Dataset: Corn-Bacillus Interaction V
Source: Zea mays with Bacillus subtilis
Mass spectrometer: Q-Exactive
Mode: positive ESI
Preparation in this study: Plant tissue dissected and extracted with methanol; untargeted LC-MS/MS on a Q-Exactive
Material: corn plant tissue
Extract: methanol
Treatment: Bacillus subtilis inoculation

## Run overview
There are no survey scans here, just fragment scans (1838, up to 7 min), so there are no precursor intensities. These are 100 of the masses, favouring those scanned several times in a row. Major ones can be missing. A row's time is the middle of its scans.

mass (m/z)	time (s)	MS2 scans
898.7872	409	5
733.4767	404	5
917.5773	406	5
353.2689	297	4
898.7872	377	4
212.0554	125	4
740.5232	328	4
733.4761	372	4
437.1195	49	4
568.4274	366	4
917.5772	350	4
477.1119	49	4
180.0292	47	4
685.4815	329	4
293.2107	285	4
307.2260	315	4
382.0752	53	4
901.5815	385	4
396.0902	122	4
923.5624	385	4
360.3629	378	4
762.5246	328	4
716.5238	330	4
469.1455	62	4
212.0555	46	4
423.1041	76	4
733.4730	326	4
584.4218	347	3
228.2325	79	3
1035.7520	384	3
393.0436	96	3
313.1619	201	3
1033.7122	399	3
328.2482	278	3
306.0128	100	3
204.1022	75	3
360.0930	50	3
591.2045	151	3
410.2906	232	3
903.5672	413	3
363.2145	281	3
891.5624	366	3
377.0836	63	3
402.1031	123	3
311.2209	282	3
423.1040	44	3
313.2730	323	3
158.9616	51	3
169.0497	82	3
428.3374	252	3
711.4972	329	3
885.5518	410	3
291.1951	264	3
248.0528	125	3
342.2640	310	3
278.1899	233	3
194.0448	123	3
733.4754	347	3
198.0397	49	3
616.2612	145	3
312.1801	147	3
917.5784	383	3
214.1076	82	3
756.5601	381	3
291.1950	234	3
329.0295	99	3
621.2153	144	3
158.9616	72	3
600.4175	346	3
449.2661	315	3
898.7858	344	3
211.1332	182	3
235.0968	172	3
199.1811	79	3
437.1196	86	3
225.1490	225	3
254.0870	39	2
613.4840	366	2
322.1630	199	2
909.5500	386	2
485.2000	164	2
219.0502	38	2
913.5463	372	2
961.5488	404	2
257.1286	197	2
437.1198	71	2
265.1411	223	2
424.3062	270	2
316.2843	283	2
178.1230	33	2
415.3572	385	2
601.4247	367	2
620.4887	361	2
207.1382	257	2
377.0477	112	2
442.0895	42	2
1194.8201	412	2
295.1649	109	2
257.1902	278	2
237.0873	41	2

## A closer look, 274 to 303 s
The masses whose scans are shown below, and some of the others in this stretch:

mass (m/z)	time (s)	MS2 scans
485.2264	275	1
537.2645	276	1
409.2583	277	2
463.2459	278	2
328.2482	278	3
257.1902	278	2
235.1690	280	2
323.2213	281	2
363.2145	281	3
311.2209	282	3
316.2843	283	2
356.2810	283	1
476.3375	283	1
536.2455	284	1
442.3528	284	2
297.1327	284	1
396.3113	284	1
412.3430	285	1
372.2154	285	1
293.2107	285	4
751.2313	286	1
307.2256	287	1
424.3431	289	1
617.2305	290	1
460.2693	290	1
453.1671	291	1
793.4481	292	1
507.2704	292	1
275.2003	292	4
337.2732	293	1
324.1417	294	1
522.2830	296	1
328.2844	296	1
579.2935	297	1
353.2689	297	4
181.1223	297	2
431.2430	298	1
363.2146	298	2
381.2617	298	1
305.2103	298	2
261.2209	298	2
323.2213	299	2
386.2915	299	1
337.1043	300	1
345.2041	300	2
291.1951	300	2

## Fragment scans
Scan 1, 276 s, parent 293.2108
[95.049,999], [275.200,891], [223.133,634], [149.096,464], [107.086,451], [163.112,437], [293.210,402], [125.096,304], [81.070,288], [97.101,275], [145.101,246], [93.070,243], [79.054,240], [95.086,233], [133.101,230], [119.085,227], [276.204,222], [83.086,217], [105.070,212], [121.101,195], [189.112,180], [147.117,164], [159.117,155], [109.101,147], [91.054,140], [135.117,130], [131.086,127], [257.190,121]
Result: The ion is C18H29O3+.
Peak assignments:
  79.054 C6H7+
  81.070 C6H9+
  83.086 C6H11+
  91.054 C7H7+
  93.070 C7H9+
  95.049 C6H7O+ (C12H22O2 lost)
  95.086 C7H11+ (C11H18O3 lost)
  97.101 C7H13+ (C11H16O3 lost)
  105.070 C8H9+ (C10H20O3 lost)
  107.086 C8H11+ (C10H18O3 lost)
  109.101 C8H13+ (C10H16O3 lost)
  119.085 C9H11+ (C9H18O3 lost)
  121.101 C9H13+ (C9H16O3 lost)
  125.096 C8H13O+ (C10H16O2 lost)
  131.086 C10H11+ (C8H18O3 lost)
  133.101 C10H13+ (C8H16O3 lost)
  135.117 C10H15+ (C8H14O3 lost)
  145.101 C11H13+ (C7H16O3 lost)
  147.117 C11H15+ (C7H14O3 lost)
  149.096 C10H13O+ (C8H16O2 lost)
  159.117 C12H15+ (C6H14O3 lost)
  163.112 C11H15O+ (C7H14O2 lost)
  223.133 C13H19O3+ (C5H10 lost)
  257.190 C18H25O+ (2 H2O lost)
  275.200 C18H27O2+ (H2O lost)
  293.210 C18H29O3+ precursor

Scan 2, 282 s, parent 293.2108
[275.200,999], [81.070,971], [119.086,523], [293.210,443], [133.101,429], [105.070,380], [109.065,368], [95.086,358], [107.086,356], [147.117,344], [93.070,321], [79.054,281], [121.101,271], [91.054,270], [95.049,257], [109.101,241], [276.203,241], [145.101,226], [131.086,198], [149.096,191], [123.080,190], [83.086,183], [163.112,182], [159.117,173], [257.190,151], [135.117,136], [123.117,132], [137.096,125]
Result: The ion is C18H29O3+.
Peak assignments:
  79.054 C6H7+
  81.070 C6H9+
  83.086 C6H11+
  91.054 C7H7+
  93.070 C7H9+
  95.049 C6H7O+ (C12H22O2 lost)
  95.086 C7H11+ (C11H18O3 lost)
  105.070 C8H9+ (C10H20O3 lost)
  107.086 C8H11+ (C10H18O3 lost)
  109.065 C7H9O+ (C11H20O2 lost)
  109.101 C8H13+ (C10H16O3 lost)
  119.086 C9H11+ (C9H18O3 lost)
  121.101 C9H13+ (C9H16O3 lost)
  123.080 C8H11O+ (C10H18O2 lost)
  123.117 C9H15+ (C9H14O3 lost)
  131.086 C10H11+ (C8H18O3 lost)
  133.101 C10H13+ (C8H16O3 lost)
  135.117 C10H15+ (C8H14O3 lost)
  137.096 C9H13O+ (C9H16O2 lost)
  145.101 C11H13+ (C7H16O3 lost)
  147.117 C11H15+ (C7H14O3 lost)
  149.096 C10H13O+ (C8H16O2 lost)
  159.117 C12H15+ (C6H14O3 lost)
  163.112 C11H15O+ (C7H14O2 lost)
  257.190 C18H25O+ (2 H2O lost)
  275.200 C18H27O2+ (H2O lost)
  293.210 C18H29O3+ precursor

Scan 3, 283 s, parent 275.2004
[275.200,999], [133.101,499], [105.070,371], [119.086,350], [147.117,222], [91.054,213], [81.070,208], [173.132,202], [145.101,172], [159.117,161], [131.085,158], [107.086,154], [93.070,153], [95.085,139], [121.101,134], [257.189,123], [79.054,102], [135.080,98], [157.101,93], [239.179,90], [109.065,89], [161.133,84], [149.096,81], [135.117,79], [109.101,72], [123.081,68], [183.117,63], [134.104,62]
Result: The ion is C18H27O2+.
Peak assignments:
  79.054 C6H7+ (C12H20O2 lost)
  81.070 C6H9+ (C12H18O2 lost)
  91.054 C7H7+ (C11H20O2 lost)
  93.070 C7H9+ (C11H18O2 lost)
  95.085 C7H11+ (C11H16O2 lost)
  105.070 C8H9+ (C10H18O2 lost)
  107.086 C8H11+ (C10H16O2 lost)
  109.065 C7H9O+ (C11H18O lost)
  109.101 C8H13+ (C10H14O2 lost)
  119.086 C9H11+ (C9H16O2 lost)
  121.101 C9H13+ (C9H14O2 lost)
  123.081 C8H11O+ (C10H16O lost)
  131.085 C10H11+ (C8H16O2 lost)
  133.101 C10H13+ (C8H14O2 lost)
  135.080 C9H11O+ (C9H16O lost)
  135.117 C10H15+ (C8H12O2 lost)
  145.101 C11H13+ (C7H14O2 lost)
  147.117 C11H15+ (C7H12O2 lost)
  149.096 C10H13O+ (C8H14O lost)
  157.101 C12H13+ (C6H14O2 lost)
  159.117 C12H15+ (C6H12O2 lost)
  161.133 C12H17+ (C6H10O2 lost)
  173.132 C13H17+ (C5H10O2 lost)
  239.179 C18H23+ (2 H2O lost)
  257.189 C18H25O+ (H2O lost)
  275.200 C18H27O2+ precursor

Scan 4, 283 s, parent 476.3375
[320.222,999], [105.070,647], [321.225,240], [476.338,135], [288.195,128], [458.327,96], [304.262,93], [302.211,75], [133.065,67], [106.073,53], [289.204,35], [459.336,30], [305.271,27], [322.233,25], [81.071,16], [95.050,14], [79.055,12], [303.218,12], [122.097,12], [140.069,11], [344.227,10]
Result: Tentative composition C28H46NO5+. A better scan would help confirm this.
Peak assignments:
  105.070 C8H9+
  133.065 C9H9O+
  288.195 C18H26NO2+ (C10H20O3 lost)
  302.211 C19H28NO2+ (C9H18O3 lost)
  304.262 C20H34NO+ (C8H12O4 lost)
  320.222 C19H30NO3+ (C9H16O2 lost)
  458.327 C28H44NO4+ (H2O lost)
  476.338 C28H46NO5+ precursor

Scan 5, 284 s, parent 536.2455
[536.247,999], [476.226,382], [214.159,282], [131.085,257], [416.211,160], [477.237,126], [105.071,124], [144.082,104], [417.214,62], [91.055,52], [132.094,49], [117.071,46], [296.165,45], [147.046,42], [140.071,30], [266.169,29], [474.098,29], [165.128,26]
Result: Losses from the precursor: C2H4O2 to 476.226. Fragments with one fitting formula: 165.128 C11H17O+, 140.071 C7H10NO2+, 131.085 C10H11+, 91.055 C7H7+. No formula scored well. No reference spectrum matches.

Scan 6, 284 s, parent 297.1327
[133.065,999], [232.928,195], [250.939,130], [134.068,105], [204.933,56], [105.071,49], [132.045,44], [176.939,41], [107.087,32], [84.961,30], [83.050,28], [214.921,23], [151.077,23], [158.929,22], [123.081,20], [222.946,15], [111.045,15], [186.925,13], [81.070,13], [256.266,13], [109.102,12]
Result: Ion C15H21O6+, likely [M+H]+ of C15H20O6; structure open.
Peak assignments:
  133.065 C9H9O+ (C6H12O5 lost)

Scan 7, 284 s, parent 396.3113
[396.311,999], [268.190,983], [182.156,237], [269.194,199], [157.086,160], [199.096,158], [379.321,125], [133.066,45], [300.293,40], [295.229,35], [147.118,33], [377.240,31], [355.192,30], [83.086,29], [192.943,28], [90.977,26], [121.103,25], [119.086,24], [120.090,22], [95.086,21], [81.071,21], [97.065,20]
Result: Ranked ion formulas (unconfirmed): C23H42NO4+ 0.76. Under C23H42NO4+: assigned ions: 268.190 C15H26NO3+, 199.096 C10H15O4+, 157.086 C8H13O3+, 133.066 C9H9O+. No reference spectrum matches.

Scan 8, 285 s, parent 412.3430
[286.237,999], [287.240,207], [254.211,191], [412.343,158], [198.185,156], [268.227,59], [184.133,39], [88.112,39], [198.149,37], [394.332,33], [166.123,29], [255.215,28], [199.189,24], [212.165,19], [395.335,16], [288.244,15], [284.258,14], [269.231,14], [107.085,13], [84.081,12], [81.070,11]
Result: Tentative composition C24H46NO4+.
Peak assignments:
  198.185 C12H24NO+
  254.211 C15H28NO2+ (C9H18O2 lost)
  268.227 C16H30NO2+ (C8H16O2 lost)
  286.237 C16H32NO3+ (C8H14O lost)
  412.343 C24H46NO4+ precursor

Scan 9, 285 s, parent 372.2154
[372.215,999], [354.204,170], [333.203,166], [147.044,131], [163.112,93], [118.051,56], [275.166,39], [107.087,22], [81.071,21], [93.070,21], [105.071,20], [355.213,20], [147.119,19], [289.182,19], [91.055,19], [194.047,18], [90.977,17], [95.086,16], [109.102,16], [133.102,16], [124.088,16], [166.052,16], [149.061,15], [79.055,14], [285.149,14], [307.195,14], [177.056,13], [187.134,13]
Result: Tentative composition C20H31NNaO4+.
Peak assignments:
  79.055 C6H7+
  81.071 C6H9+
  91.055 C7H7+
  93.070 C7H9+
  95.086 C7H11+
  105.071 C8H9+
  107.087 C8H11+
  133.102 C10H13+
  147.044 C9H7O2+
  163.112 C11H15O+
  275.166 C17H23O3+ (C3H8NNaO lost)
  285.149 C18H21O3+
  333.203 C18H30NaO4+ (C2HN lost)
  354.204 C20H29NNaO3+ (H2O lost)
  355.213 C20H30NNaO3+•
  372.215 C20H31NNaO4+ precursor
Structure candidates for C20H31NO4 [M+Na]+, most likely first:
  CC12CC(=NO)C3C(CCC4CC(O)CCC43C)C1CCC2C(=O)O, p=13%
  20-nitroicosa-5,8,11,14-tetraenoic acid, O=C(O)CCCC=CCC=CCC=CCC=CCCCCC[N+](=O)[O-], p=4%
  other, p=83%

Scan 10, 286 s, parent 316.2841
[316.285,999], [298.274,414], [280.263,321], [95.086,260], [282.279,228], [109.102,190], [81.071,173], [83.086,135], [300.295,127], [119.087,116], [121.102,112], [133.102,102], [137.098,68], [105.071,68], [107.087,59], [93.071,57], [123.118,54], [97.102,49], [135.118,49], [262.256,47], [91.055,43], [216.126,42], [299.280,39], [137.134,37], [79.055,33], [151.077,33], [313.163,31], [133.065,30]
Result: The ion is C18H38NO3+.
Peak assignments:
  79.055 C6H7+
  81.071 C6H9+
  83.086 C6H11+
  91.055 C7H7+
  93.071 C7H9+
  95.086 C7H11+
  97.102 C7H13+
  105.071 C8H9+
  107.087 C8H11+
  133.102 C10H13+
  280.263 C18H34NO+ (2 H2O lost)
  298.274 C18H36NO2+ (H2O lost)
  316.285 C18H38NO3+ precursor

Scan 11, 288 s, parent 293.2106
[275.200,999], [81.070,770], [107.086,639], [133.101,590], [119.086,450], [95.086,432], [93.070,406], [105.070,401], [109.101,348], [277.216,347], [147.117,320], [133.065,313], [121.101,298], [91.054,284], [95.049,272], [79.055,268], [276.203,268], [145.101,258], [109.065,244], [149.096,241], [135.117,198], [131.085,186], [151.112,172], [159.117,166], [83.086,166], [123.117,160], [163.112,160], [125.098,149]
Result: The ion is C18H29O3+.
Peak assignments:
  79.055 C6H7+
  81.070 C6H9+
  83.086 C6H11+
  91.054 C7H7+
  93.070 C7H9+
  95.049 C6H7O+ (C12H22O2 lost)
  95.086 C7H11+ (C11H18O3 lost)
  105.070 C8H9+ (C10H20O3 lost)
  107.086 C8H11+ (C10H18O3 lost)
  109.065 C7H9O+ (C11H20O2 lost)
  109.101 C8H13+ (C10H16O3 lost)
  119.086 C9H11+ (C9H18O3 lost)
  121.101 C9H13+ (C9H16O3 lost)
  123.117 C9H15+ (C9H14O3 lost)
  131.085 C10H11+ (C8H18O3 lost)
  133.065 C9H9O+ (C9H20O2 lost)
  133.101 C10H13+ (C8H16O3 lost)
  135.117 C10H15+ (C8H14O3 lost)
  145.101 C11H13+ (C7H16O3 lost)
  147.117 C11H15+ (C7H14O3 lost)
  149.096 C10H13O+ (C8H16O2 lost)
  151.112 C10H15O+ (C8H14O2 lost)
  159.117 C12H15+ (C6H14O3 lost)
  163.112 C11H15O+ (C7H14O2 lost)
  275.200 C18H27O2+ (H2O lost)

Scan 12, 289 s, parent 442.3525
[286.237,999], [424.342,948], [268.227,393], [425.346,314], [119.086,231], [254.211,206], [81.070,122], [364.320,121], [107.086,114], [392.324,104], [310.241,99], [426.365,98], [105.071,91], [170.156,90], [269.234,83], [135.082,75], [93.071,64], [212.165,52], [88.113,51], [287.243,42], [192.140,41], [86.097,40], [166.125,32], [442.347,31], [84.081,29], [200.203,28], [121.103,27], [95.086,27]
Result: Ion C25H48NO5+, likely [M+H]+ of C25H47NO5; structure open.
Peak assignments:
  81.070 C6H9+
  86.097 C5H12N+
  88.113 C5H14N+
  93.071 C7H9+
  107.086 C8H11+
  119.086 C9H11+
  212.165 C12H22NO2+
  254.211 C15H28NO2+ (C10H20O3 lost)
  268.227 C16H30NO2+ (C9H18O3 lost)
  286.237 C16H32NO3+ (C9H16O2 lost)
  364.320 C23H42NO2+ (C2H6O3 lost)
  424.342 C25H46NO4+ (H2O lost)

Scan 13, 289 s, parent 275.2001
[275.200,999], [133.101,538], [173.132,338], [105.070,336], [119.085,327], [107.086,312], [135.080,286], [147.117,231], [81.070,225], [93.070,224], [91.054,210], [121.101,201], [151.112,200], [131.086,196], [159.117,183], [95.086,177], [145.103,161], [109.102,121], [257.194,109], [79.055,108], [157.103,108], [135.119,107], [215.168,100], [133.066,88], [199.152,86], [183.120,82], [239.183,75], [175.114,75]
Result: The ion is C18H27O2+. Possibly formed in the source.
Peak assignments:
  79.055 C6H7+ (C12H20O2 lost)
  81.070 C6H9+ (C12H18O2 lost)
  91.054 C7H7+ (C11H20O2 lost)
  93.070 C7H9+ (C11H18O2 lost)
  95.086 C7H11+ (C11H16O2 lost)
  105.070 C8H9+ (C10H18O2 lost)
  107.086 C8H11+ (C10H16O2 lost)
  109.102 C8H13+ (C10H14O2 lost)
  119.085 C9H11+ (C9H16O2 lost)
  121.101 C9H13+ (C9H14O2 lost)
  131.086 C10H11+ (C8H16O2 lost)
  133.101 C10H13+ (C8H14O2 lost)
  135.080 C9H11O+ (C9H16O lost)
  147.117 C11H15+ (C7H12O2 lost)
  151.112 C10H15O+ (C8H12O lost)
  159.117 C12H15+ (C6H12O2 lost)
  173.132 C13H17+ (C5H10O2 lost)
  275.200 C18H27O2+ precursor

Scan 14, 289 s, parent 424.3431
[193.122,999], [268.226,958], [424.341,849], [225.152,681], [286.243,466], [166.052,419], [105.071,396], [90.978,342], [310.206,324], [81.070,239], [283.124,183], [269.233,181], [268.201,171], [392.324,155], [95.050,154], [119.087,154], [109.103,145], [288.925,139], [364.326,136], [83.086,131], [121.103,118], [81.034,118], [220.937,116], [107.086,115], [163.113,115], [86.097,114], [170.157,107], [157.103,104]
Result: Elutes with scan 12, and the two masses fit one molecule, C25H47NO5, as [M+H]+ there and [M+H-H2O]+ here. That would make the ion C25H46NO4+.

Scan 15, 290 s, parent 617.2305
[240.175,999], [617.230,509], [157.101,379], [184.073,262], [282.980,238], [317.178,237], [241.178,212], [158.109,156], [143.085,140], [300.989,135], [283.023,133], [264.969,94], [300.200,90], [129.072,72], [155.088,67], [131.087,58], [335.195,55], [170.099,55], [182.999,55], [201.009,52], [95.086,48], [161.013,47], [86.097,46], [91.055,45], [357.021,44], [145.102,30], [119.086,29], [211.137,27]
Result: Fragments with one fitting formula: 157.101 C12H13+, 143.085 C11H11+. No formula scored well. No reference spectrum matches.

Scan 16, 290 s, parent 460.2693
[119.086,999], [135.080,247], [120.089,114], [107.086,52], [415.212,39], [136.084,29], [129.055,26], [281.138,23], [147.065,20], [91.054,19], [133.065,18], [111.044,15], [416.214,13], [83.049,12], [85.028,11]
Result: Ion C26H38NO6+, likely [M+NH4]+ of C26H34O6; structure open. A better scan would help confirm this.
Peak assignments:
  107.086 C8H11+
  119.086 C9H11+
  135.080 C9H11O+

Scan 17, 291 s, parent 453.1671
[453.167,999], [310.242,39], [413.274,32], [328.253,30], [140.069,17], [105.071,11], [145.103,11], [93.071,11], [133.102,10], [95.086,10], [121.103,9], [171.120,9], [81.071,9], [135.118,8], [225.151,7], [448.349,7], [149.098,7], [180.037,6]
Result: Tentative composition C24H30KO6+. A better scan would help confirm this.

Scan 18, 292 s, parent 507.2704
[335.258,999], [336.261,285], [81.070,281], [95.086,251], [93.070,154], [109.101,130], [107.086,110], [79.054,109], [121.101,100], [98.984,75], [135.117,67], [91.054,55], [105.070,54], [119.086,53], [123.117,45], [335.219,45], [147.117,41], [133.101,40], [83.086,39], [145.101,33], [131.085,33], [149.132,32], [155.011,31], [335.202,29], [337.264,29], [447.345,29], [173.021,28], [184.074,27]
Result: Likely the lipid LPG 18:3 (C24H43O9P, [M+H]+).
Peak assignments:
  79.054 C6H7+
  81.070 C6H9+
  91.054 C7H7+
  93.070 C7H9+
  95.086 C7H11+
  98.984 H4O4P+
  105.070 C8H9+
  107.086 C8H11+
  109.101 C8H13+
  119.086 C9H11+
  121.101 C9H13+
  123.117 C9H15+
  133.101 C10H13+
  135.117 C10H15+
  147.117 C11H15+
  335.258 C21H35O3+ (C3H9O6P lost)

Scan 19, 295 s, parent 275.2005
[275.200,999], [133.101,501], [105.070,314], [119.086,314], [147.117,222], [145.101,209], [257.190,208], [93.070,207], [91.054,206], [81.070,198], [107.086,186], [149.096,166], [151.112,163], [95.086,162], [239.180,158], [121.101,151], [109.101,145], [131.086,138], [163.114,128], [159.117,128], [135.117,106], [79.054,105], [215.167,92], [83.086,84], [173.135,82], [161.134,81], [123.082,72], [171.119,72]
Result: The ion is C18H27O2+. Likely class: Fatty Acyls. Possibly formed in the source.
Peak assignments:
  79.054 C6H7+ (C12H20O2 lost)
  81.070 C6H9+ (C12H18O2 lost)
  83.086 C6H11+ (C12H16O2 lost)
  91.054 C7H7+ (C11H20O2 lost)
  93.070 C7H9+ (C11H18O2 lost)
  95.086 C7H11+ (C11H16O2 lost)
  105.070 C8H9+ (C10H18O2 lost)
  107.086 C8H11+ (C10H16O2 lost)
  109.101 C8H13+ (C10H14O2 lost)
  119.086 C9H11+ (C9H16O2 lost)
  121.101 C9H13+ (C9H14O2 lost)
  131.086 C10H11+ (C8H16O2 lost)
  133.101 C10H13+ (C8H14O2 lost)
  135.117 C10H15+ (C8H12O2 lost)
  145.101 C11H13+ (C7H14O2 lost)
  147.117 C11H15+ (C7H12O2 lost)
  149.096 C10H13O+ (C8H14O lost)
  151.112 C10H15O+ (C8H12O lost)
  159.117 C12H15+ (C6H12O2 lost)
  239.180 C18H23+ (2 H2O lost)
  257.190 C18H25O+ (H2O lost)
  275.200 C18H27O2+ precursor

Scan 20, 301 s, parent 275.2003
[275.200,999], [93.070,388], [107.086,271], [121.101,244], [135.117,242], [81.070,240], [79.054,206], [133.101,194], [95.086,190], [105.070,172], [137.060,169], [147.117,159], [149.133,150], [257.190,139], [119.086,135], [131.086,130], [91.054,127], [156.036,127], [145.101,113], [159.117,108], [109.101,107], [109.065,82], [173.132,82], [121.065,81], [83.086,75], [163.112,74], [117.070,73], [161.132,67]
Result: The ion is C18H27O2+.
Peak assignments:
  79.054 C6H7+ (C12H20O2 lost)
  81.070 C6H9+ (C12H18O2 lost)
  83.086 C6H11+ (C12H16O2 lost)
  91.054 C7H7+ (C11H20O2 lost)
  93.070 C7H9+ (C11H18O2 lost)
  95.086 C7H11+ (C11H16O2 lost)
  105.070 C8H9+ (C10H18O2 lost)
  107.086 C8H11+ (C10H16O2 lost)
  109.065 C7H9O+ (C11H18O lost)
  109.101 C8H13+ (C10H14O2 lost)
  117.070 C9H9+ (C9H18O2 lost)
  119.086 C9H11+ (C9H16O2 lost)
  121.065 C8H9O+ (C10H18O lost)
  121.101 C9H13+ (C9H14O2 lost)
  131.086 C10H11+ (C8H16O2 lost)
  133.101 C10H13+ (C8H14O2 lost)
  135.117 C10H15+ (C8H12O2 lost)
  137.060 C8H9O2+ (C10H18 lost)
  145.101 C11H13+ (C7H14O2 lost)
  147.117 C11H15+ (C7H12O2 lost)
  149.133 C11H17+ (C7H10O2 lost)
  159.117 C12H15+ (C6H12O2 lost)
  161.132 C12H17+ (C6H10O2 lost)
  163.112 C11H15O+ (C7H12O lost)
  173.132 C13H17+ (C5H10O2 lost)
  257.190 C18H25O+ (H2O lost)
  275.200 C18H27O2+ precursor

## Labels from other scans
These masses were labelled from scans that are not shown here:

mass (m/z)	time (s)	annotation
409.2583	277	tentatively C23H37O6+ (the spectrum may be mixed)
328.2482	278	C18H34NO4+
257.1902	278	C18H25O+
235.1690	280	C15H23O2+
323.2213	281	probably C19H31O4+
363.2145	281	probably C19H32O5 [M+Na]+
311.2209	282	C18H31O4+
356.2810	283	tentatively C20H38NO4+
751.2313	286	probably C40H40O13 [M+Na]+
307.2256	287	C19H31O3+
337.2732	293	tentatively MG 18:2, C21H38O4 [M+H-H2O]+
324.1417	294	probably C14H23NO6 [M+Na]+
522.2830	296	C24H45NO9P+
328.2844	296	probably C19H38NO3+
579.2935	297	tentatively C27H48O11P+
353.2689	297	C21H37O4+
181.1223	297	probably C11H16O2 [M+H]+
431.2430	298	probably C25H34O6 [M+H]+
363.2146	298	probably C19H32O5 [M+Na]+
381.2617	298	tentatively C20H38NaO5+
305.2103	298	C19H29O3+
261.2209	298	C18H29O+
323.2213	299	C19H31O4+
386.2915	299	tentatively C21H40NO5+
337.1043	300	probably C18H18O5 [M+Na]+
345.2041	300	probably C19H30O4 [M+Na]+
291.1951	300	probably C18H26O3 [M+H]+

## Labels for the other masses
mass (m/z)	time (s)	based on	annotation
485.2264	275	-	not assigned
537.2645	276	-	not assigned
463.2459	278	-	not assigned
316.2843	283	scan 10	C18H38NO3+
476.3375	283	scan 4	tentatively C28H46NO5+
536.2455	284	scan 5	not assigned
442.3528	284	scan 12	probably C25H47NO5 [M+H]+
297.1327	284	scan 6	probably C15H20O6 [M+H]+
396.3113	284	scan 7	not assigned
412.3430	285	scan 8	tentatively C24H46NO4+
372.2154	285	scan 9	tentatively C20H31NNaO4+
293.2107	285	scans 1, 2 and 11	C18H29O3+
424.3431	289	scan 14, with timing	probably [M+H-H2O]+ of the molecule that gives 442.3528 (C25H47NO5)
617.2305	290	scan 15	not assigned
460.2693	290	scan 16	probably C26H34O6 [M+NH4]+
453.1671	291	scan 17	tentatively C24H30KO6+
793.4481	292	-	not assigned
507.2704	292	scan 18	likely LPG 18:3, C24H43O9P [M+H]+
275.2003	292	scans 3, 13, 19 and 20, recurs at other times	C18H27O2+ (perhaps background, or a peak's tail)

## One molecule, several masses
- At 284 s, 2 masses probably come from one molecule, C25H47NO5: 442.3528 [M+H]+ and 424.3431 [M+H-H2O]+.